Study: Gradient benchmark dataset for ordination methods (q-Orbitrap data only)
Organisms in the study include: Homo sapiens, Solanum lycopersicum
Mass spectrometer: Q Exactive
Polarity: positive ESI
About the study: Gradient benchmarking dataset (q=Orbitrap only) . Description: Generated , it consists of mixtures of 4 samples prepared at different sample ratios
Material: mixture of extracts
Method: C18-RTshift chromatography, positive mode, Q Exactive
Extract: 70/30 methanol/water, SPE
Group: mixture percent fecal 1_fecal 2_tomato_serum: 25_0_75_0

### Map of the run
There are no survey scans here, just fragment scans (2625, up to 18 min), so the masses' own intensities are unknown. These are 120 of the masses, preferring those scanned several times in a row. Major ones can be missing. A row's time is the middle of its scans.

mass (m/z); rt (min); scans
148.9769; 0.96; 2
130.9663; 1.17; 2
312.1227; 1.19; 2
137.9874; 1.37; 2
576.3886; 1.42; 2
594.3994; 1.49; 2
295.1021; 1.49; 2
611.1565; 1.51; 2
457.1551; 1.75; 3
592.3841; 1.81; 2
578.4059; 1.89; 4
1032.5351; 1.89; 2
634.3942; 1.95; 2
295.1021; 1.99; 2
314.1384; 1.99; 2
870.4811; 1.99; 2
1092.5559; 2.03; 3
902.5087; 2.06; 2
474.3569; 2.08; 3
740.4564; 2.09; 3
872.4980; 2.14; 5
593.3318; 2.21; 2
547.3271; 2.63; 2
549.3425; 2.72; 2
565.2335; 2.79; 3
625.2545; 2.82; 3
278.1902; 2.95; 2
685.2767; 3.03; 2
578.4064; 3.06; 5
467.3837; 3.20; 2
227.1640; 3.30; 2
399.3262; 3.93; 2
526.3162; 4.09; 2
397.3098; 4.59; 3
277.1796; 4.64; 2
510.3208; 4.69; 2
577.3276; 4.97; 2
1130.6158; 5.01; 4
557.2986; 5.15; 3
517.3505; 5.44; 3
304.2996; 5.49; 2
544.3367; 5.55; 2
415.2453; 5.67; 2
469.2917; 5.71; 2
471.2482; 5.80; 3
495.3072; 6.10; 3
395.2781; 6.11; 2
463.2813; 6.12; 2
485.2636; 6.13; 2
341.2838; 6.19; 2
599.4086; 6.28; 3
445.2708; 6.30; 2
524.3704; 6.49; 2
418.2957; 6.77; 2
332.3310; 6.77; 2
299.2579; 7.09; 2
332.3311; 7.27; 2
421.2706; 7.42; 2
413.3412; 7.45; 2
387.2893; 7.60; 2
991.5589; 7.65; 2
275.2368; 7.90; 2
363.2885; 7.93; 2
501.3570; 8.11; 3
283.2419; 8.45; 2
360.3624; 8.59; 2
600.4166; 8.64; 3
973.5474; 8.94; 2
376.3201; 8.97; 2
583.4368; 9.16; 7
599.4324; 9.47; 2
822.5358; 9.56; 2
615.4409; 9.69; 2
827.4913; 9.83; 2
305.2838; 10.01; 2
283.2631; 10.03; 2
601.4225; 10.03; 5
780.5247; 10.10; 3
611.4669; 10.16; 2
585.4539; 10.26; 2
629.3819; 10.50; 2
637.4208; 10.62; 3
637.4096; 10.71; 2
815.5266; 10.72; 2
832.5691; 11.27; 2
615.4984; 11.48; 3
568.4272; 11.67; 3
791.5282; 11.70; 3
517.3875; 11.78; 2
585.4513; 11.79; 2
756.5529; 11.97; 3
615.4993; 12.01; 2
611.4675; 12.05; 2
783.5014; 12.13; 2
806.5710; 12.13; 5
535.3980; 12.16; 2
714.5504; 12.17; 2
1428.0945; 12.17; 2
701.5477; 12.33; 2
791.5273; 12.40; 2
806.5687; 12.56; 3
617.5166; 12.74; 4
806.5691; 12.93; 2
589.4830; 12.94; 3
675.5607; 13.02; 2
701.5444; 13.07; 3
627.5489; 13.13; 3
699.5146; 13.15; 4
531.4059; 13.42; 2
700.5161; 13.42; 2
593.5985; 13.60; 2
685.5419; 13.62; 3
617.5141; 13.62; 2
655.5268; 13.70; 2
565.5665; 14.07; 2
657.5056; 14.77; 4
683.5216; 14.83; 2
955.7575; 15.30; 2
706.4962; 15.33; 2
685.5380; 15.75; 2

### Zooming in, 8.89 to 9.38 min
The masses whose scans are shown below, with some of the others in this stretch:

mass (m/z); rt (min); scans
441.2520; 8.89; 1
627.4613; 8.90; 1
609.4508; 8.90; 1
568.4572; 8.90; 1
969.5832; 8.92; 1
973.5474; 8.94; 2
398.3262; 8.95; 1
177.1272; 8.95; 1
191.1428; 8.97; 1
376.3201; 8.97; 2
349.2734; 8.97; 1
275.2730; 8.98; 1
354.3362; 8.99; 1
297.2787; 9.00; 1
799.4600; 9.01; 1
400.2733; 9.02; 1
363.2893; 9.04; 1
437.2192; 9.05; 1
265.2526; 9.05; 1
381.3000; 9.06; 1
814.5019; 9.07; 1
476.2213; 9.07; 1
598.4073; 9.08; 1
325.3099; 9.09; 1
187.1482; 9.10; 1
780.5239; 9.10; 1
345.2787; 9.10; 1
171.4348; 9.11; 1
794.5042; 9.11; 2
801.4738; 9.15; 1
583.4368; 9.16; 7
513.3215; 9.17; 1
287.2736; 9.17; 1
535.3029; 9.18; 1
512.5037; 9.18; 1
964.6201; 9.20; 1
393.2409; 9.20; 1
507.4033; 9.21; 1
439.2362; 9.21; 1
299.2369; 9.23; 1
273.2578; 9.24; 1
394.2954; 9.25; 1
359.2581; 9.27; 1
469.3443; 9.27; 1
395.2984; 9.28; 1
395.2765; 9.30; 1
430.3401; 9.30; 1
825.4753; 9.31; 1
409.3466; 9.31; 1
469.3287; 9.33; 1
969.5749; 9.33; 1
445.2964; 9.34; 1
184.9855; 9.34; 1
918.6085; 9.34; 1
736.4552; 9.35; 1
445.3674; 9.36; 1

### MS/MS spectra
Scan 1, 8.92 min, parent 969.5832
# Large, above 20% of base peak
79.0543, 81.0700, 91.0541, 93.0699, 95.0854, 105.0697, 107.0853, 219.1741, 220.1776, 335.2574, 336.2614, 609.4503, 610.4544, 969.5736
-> Fragments with one fitting formula: 107.0853 C8H11+, 105.0697 C8H9+, 95.0854 C7H11+, 93.0699 C7H9+, 91.0541 C7H7+, 81.0700 C6H9+, 79.0543 C6H7+. Commonly read as 91.0541 (benzyl or tropylium), though other structures fit.

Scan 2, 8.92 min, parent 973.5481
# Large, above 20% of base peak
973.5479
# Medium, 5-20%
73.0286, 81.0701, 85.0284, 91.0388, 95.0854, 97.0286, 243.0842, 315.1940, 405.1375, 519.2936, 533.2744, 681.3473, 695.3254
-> Fragments with one fitting formula: 97.0286 C5H5O2+, 95.0854 C7H11+, 91.0388 C3H7O3+, 85.0284 C4H5O2+, 81.0701 C6H9+, 73.0286 C3H5O2+.

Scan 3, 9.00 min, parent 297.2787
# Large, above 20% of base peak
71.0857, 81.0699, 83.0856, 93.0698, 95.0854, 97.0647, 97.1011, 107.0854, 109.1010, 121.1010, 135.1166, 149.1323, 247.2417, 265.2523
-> Ion C19H37O2+, likely [M+H]+ of C19H36O2; structure open. Likely class: Fatty Acyls.
Peaks: 71.0857: C5H11+ | 81.0699: C6H9+ | 83.0856: C6H11+ | 93.0698: C7H9+ | 95.0854: C7H11+ | 97.0647: C6H9O+ | 97.1011: C7H13+ | 107.0854: C8H11+ | 109.1010: C8H13+ | 149.1323: C11H17+ | 247.2417: C18H31+ | 265.2523: C18H33O+ loss of CH4O

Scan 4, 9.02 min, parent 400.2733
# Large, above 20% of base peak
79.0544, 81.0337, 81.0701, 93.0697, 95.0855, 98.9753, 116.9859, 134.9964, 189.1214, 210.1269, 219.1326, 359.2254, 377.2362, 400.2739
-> Fragments with one fitting formula: 95.0855 C7H11+, 93.0697 C7H9+, 81.0701 C6H9+, 81.0337 C5H5O+, 79.0544 C6H7+.

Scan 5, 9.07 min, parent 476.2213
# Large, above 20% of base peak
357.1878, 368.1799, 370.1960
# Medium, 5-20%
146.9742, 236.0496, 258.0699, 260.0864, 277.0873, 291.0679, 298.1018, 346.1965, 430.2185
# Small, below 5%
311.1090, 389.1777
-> Formula candidates: C24H34N3O5S+, score 0.71. The first would be C24H33N3O5S as [M+H]+. If C24H34N3O5S+: peaks explained: 389.1777 C22H29O4S+, 357.1878 C22H29O2S+, 311.1090 C19H19O2S+, 291.0679 C15H15O4S+, 258.0699 C13H12N3OS+, 146.9742 C4H3O4S+.

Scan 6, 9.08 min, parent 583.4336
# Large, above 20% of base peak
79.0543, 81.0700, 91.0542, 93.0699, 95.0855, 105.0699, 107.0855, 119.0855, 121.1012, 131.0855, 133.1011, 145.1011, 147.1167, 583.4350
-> Formula candidates: C37H59O5+, score 0.61. If C37H59O5+: fragments: 145.1011 C11H13+, 131.0855 C10H11+, 119.0855 C9H11+, 107.0855 C8H11+, 105.0699 C8H9+, 95.0855 C7H11+, 93.0699 C7H9+, 91.0542 C7H7+, 81.0700 C6H9+, 79.0543 C6H7+.

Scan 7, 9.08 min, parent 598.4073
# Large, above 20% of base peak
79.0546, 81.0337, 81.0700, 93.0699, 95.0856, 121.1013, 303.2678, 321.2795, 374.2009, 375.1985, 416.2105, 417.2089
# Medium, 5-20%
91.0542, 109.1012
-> Fragments with one fitting formula: 109.1012 C8H13+, 95.0856 C7H11+, 93.0699 C7H9+, 91.0542 C7H7+, 81.0700 C6H9+, 81.0337 C5H5O+, 79.0546 C6H7+. Commonly read as 91.0542 (benzyl or tropylium), though other structures fit.

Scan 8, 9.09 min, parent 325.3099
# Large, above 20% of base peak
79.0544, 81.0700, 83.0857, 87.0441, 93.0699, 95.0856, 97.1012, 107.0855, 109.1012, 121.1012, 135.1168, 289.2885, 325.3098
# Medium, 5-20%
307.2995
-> A weak lead: FA 21:1, C21H40O2, [M+H]+.
Peaks: 79.0544: C6H7+ | 81.0700: C6H9+ | 83.0857: C6H11+ | 87.0441: C4H7O2+ | 93.0699: C7H9+ | 95.0856: C7H11+ | 97.1012: C7H13+ | 107.0855: C8H11+ | 109.1012: C8H13+ | 289.2885: C21H37+ loss of 2 H2O | 307.2995: C21H39O+ loss of H2O | 325.3098: C21H41O2+ (precursor)

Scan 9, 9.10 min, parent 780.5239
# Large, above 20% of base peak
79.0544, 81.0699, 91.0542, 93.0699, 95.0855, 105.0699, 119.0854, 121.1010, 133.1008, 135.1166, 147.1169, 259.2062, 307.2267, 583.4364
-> Fragments with one fitting formula: 119.0854 C9H11+, 105.0699 C8H9+, 95.0855 C7H11+, 93.0699 C7H9+, 91.0542 C7H7+, 81.0699 C6H9+, 79.0544 C6H7+. Commonly read as 91.0542 (benzyl or tropylium), though other structures fit.

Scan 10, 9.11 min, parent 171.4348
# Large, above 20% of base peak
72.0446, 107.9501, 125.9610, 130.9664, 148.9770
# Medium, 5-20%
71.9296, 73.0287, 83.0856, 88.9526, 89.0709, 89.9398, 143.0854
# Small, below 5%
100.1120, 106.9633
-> Not annotated.

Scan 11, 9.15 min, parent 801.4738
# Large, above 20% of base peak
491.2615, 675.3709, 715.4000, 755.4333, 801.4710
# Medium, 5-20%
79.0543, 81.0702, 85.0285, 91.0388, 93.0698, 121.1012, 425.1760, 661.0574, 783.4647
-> Mass differences fit H2O to 783.4647, C2H6O to 755.4333. Fragments with one fitting formula: 93.0698 C7H9+, 91.0388 C3H7O3+, 85.0285 C4H5O2+, 81.0702 C6H9+, 79.0543 C6H7+.

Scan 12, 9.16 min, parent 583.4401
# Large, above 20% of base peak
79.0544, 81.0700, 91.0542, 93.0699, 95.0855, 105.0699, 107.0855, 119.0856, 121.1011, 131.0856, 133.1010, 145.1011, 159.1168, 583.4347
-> Formula candidates: C30H63O10+, score 0.45. Fragments with one fitting formula: 159.1168 C12H15+, 145.1011 C11H13+, 131.0856 C10H11+, 119.0856 C9H11+, 107.0855 C8H11+, 105.0699 C8H9+, 95.0855 C7H11+, 93.0699 C7H9+, 91.0542 C7H7+, 81.0700 C6H9+, 79.0544 C6H7+. Commonly read as 91.0542 (benzyl or tropylium), though other structures fit.

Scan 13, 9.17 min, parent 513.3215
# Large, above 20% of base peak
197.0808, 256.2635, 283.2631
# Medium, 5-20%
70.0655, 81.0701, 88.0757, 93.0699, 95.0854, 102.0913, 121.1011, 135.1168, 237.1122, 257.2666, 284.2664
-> Best ion formula, uncertain: C31H45O6+. Another ion of the same compound would help confirm this.
Peaks: 81.0701: C6H9+ | 93.0699: C7H9+ | 95.0854: C7H11+ | 197.0808: C10H13O4+ | 237.1122: C13H17O4+ | 283.2631: C18H35O2+

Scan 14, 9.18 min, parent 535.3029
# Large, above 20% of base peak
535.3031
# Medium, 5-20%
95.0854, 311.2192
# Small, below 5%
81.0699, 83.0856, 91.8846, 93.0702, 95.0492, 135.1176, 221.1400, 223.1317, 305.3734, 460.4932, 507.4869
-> Best ion formula, uncertain: C31H44NaO6+. This scan alone may not settle the call.
Peaks: 81.0699: C6H9+ | 83.0856: C6H11+ | 93.0702: C7H9+ | 95.0492: C6H7O+ | 95.0854: C7H11+ | 223.1317: C13H19O3+ | 311.2192: C16H32NaO4+ | 535.3031: C31H44NaO6+ (precursor)

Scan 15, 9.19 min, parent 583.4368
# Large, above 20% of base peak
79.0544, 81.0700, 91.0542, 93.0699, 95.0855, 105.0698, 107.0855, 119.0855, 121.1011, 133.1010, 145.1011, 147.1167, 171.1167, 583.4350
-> Formula candidates: C37H59O5+, score 0.79. If C37H59O5+: assigned product ions: 171.1167 C13H15+, 145.1011 C11H13+, 119.0855 C9H11+, 107.0855 C8H11+, 105.0698 C8H9+, 95.0855 C7H11+, 93.0699 C7H9+, 91.0542 C7H7+, 81.0700 C6H9+, 79.0544 C6H7+.

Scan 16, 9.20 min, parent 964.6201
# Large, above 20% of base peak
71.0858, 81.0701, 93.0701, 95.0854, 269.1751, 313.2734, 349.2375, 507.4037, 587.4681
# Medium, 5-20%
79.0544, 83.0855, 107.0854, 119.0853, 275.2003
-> Fragments with one fitting formula: 119.0853 C9H11+, 107.0854 C8H11+, 95.0854 C7H11+, 93.0701 C7H9+, 83.0855 C6H11+, 81.0701 C6H9+, 79.0544 C6H7+, 71.0858 C5H11+.

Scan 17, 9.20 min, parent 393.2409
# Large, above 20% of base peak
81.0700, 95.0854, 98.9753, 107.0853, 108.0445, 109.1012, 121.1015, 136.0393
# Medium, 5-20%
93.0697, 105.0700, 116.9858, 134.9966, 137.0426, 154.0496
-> Fragments with one fitting formula: 154.0496 C7H8NO3+, 109.1012 C8H13+, 108.0445 C6H6NO+, 107.0853 C8H11+, 105.0700 C8H9+, 95.0854 C7H11+, 93.0697 C7H9+, 81.0700 C6H9+.

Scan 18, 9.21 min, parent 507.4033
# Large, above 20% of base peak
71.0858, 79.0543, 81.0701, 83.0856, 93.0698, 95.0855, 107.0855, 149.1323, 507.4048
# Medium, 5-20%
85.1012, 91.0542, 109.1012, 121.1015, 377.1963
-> Best ion formula, uncertain: C31H55O5+.
Peaks: 71.0858: C5H11+ | 79.0543: C6H7+ | 81.0701: C6H9+ | 83.0856: C6H11+ | 85.1012: C6H13+ | 91.0542: C7H7+ | 93.0698: C7H9+ | 95.0855: C7H11+ | 107.0855: C8H11+ | 109.1012: C8H13+ | 149.1323: C11H17+ | 507.4048: C31H55O5+ (precursor)

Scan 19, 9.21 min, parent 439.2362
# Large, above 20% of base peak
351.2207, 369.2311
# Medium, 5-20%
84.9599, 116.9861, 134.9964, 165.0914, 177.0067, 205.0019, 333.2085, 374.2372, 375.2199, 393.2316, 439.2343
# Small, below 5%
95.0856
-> Mass differences fit CH2O2 to 393.2316. Fragments with one fitting formula: 165.0914 C10H13O2+.

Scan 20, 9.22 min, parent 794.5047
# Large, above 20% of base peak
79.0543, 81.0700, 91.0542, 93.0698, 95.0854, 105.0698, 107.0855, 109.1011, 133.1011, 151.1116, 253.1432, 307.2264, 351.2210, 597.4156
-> Fragments with one fitting formula: 151.1116 C10H15O+, 109.1011 C8H13+, 107.0855 C8H11+, 105.0698 C8H9+, 95.0854 C7H11+, 93.0698 C7H9+, 91.0542 C7H7+, 81.0700 C6H9+, 79.0543 C6H7+. Commonly read as 91.0542 (benzyl or tropylium), though other structures fit.

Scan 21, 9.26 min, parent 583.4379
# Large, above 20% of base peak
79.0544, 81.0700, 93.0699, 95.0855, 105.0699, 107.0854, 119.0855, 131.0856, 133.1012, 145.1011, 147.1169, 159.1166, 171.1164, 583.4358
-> Formula candidates: C34H63O5S+, score 0.11; C36H60N2O2P+, score 0.09. Fragments with one fitting formula: 171.1164 C13H15+, 159.1166 C12H15+, 145.1011 C11H13+, 131.0856 C10H11+, 119.0855 C9H11+, 107.0854 C8H11+, 105.0699 C8H9+, 95.0855 C7H11+, 93.0699 C7H9+, 81.0700 C6H9+, 79.0544 C6H7+.

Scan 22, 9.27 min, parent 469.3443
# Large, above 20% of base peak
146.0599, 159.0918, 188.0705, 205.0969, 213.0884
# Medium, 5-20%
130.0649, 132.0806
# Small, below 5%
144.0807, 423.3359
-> A weak lead: FA 18:1 amide of tryptophan, C29H44N2O3, [M+H]+.
Peaks: 130.0649: C9H8N+ | 132.0806: C9H10N+ | 144.0807: C10H10N+ | 146.0599: C9H8NO+ | 159.0918: C10H11N2+ | 188.0705: C11H10NO2+ | 205.0969: C11H13N2O2+ | 423.3359: C28H43N2O+ loss of CH2O2

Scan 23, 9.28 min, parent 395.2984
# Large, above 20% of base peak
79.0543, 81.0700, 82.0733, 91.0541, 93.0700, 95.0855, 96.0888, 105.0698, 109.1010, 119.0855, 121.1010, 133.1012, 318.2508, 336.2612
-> Ion C23H40NO4+, likely [M+NH4]+ of C23H36O4; structure open. The selected precursor is its M+1 isotope peak.

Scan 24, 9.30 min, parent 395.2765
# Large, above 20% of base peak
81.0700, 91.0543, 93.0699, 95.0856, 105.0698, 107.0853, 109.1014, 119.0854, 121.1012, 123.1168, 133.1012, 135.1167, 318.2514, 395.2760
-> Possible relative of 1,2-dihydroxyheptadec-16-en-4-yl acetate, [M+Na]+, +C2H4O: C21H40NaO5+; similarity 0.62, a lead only. Formula candidates: C21H40NaO5+, score 0.10. Fragments with one fitting formula: 119.0854 C9H11+, 109.1014 C8H13+, 107.0853 C8H11+, 105.0698 C8H9+, 95.0856 C7H11+, 93.0699 C7H9+, 91.0543 C7H7+, 81.0700 C6H9+. Commonly read as 91.0543 (benzyl or tropylium), though other structures fit.

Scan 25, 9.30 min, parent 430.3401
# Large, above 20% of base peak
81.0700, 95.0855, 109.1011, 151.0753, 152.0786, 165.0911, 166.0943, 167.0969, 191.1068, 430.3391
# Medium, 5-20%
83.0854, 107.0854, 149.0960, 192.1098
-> Best ion formula, uncertain: C28H45O3+. The selected precursor is its M+1 isotope peak.

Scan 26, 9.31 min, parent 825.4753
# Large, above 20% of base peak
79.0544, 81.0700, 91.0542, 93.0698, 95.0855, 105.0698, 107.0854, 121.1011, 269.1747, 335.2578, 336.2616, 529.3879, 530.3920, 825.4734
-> Fragments with one fitting formula: 107.0854 C8H11+, 105.0698 C8H9+, 95.0855 C7H11+, 93.0698 C7H9+, 91.0542 C7H7+, 81.0700 C6H9+, 79.0544 C6H7+. Commonly read as 91.0542 (benzyl or tropylium), though other structures fit.

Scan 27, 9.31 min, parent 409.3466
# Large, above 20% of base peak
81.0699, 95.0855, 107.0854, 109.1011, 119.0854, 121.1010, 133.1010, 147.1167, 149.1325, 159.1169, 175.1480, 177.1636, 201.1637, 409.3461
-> The ion is C29H45O+.
Peaks: 81.0699: C6H9+ | 95.0855: C7H11+ | 107.0854: C8H11+ | 109.1011: C8H13+ | 119.0854: C9H11+ | 149.1325: C11H17+ | 159.1169: C12H15+ | 175.1480: C13H19+ | 177.1636: C13H21+ | 201.1637: C15H21+ | 409.3461: C29H45O+ (precursor)

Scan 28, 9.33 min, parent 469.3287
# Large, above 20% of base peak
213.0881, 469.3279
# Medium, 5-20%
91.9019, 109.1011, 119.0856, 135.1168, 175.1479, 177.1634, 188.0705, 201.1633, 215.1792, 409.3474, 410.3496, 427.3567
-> Ion C28H46NaO4+, likely [M+Na]+ of C28H46O4; structure open. Another ion of the same compound would help confirm this.
Peaks: 109.1011: C8H13+ | 119.0856: C9H11+ | 175.1479: C13H19+ | 177.1634: C13H21+ | 201.1633: C15H21+ | 213.0881: C12H14NaO2+ | 215.1792: C16H23+ | 469.3279: C28H46NaO4+ (precursor)

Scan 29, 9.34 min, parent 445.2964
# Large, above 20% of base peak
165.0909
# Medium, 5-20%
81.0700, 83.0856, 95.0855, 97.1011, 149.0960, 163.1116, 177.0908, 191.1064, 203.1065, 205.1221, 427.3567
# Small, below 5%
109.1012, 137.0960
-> Fragments with one fitting formula: 165.0909 C10H13O2+, 163.1116 C11H15O+, 149.0960 C10H13O+, 97.1011 C7H13+, 95.0855 C7H11+, 83.0856 C6H11+, 81.0700 C6H9+.

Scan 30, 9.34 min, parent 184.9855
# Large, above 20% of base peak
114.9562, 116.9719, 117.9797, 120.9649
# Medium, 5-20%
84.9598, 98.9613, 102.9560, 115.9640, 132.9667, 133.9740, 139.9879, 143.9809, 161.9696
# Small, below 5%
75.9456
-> Likely inorganic or metal-containing ion.

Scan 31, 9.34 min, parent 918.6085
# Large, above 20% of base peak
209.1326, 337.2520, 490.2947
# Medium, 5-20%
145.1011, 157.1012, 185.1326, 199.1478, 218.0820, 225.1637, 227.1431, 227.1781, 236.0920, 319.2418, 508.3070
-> Fragments with one fitting formula: 157.1012 C12H13+, 145.1011 C11H13+.

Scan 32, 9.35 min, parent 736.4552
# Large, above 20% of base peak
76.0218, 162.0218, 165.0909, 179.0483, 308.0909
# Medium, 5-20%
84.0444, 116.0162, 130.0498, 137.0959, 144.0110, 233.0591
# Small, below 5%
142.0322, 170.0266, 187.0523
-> Ion C39H66N3O8S+, likely [M+H]+ of C39H65N3O8S; structure open.
Peaks: 76.0218: C2H6NS+ | 84.0444: C4H6NO+ | 116.0162: C4H6NOS+ | 130.0498: C5H8NO3+ | 137.0959: C9H13O+ | 142.0322: C6H8NOS+ | 144.0110: C5H6NO2S+ | 162.0218: C5H8NO3S+ | 165.0909: C10H13O2+ | 170.0266: C7H8NO2S+

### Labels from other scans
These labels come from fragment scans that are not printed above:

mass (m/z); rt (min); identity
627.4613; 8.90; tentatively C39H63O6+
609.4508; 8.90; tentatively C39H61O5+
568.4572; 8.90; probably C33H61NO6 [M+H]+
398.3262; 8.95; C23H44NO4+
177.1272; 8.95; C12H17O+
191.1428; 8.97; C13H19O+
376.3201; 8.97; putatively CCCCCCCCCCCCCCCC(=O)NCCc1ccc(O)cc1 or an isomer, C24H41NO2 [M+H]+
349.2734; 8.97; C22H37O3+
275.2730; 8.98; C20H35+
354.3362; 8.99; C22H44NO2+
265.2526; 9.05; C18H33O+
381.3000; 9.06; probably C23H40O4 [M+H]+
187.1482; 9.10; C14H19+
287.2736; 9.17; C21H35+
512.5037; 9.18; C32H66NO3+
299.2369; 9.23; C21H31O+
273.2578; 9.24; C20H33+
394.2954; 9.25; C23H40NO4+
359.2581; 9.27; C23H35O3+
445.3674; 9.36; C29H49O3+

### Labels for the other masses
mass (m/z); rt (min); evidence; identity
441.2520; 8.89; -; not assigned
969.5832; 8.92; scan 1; not assigned
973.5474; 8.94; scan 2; not assigned
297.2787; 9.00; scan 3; probably C19H36O2 [M+H]+
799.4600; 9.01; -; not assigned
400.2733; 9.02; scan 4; not assigned
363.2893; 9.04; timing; probably [M+H-H2O]+ of the molecule that gives 381.3000 (C23H40O4)
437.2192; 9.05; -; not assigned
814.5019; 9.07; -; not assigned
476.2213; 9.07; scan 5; not assigned
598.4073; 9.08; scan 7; not assigned
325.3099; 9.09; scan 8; tentatively FA 21:1, C21H40O2 [M+H]+
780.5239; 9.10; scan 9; not assigned
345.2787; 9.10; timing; probably [M+H-2H2O]+ of the molecule that gives 381.3000 (C23H40O4)
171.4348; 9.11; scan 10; not assigned
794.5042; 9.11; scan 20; not assigned
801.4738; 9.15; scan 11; not assigned
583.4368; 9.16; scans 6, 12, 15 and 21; not assigned
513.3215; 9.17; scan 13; tentatively C31H45O6+
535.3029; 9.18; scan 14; tentatively C31H44NaO6+
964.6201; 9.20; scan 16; not assigned
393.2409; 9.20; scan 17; not assigned
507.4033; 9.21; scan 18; tentatively C31H55O5+
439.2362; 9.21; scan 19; not assigned
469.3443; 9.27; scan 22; tentatively FA 18:1 amide of tryptophan, C29H44N2O3 [M+H]+
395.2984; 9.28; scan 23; perhaps an isotope peak of C23H40NO4+
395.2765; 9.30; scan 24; not assigned
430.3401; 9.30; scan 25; perhaps an isotope peak of C28H45O3+
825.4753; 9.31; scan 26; not assigned
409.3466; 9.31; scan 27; C29H45O+
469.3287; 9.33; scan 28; probably C28H46O4 [M+Na]+
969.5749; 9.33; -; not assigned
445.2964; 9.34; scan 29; not assigned
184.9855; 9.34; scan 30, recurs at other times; probably an inorganic or metal-containing ion (perhaps background, or a peak's tail)
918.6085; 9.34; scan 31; not assigned
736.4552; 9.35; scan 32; probably C39H65N3O8S [M+H]+

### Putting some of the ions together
- At 9.06 min, 3 masses probably come from one molecule, C23H40O4: 381.3000 [M+H]+, 363.2893 [M+H-H2O]+ and 345.2787 [M+H-2H2O]+.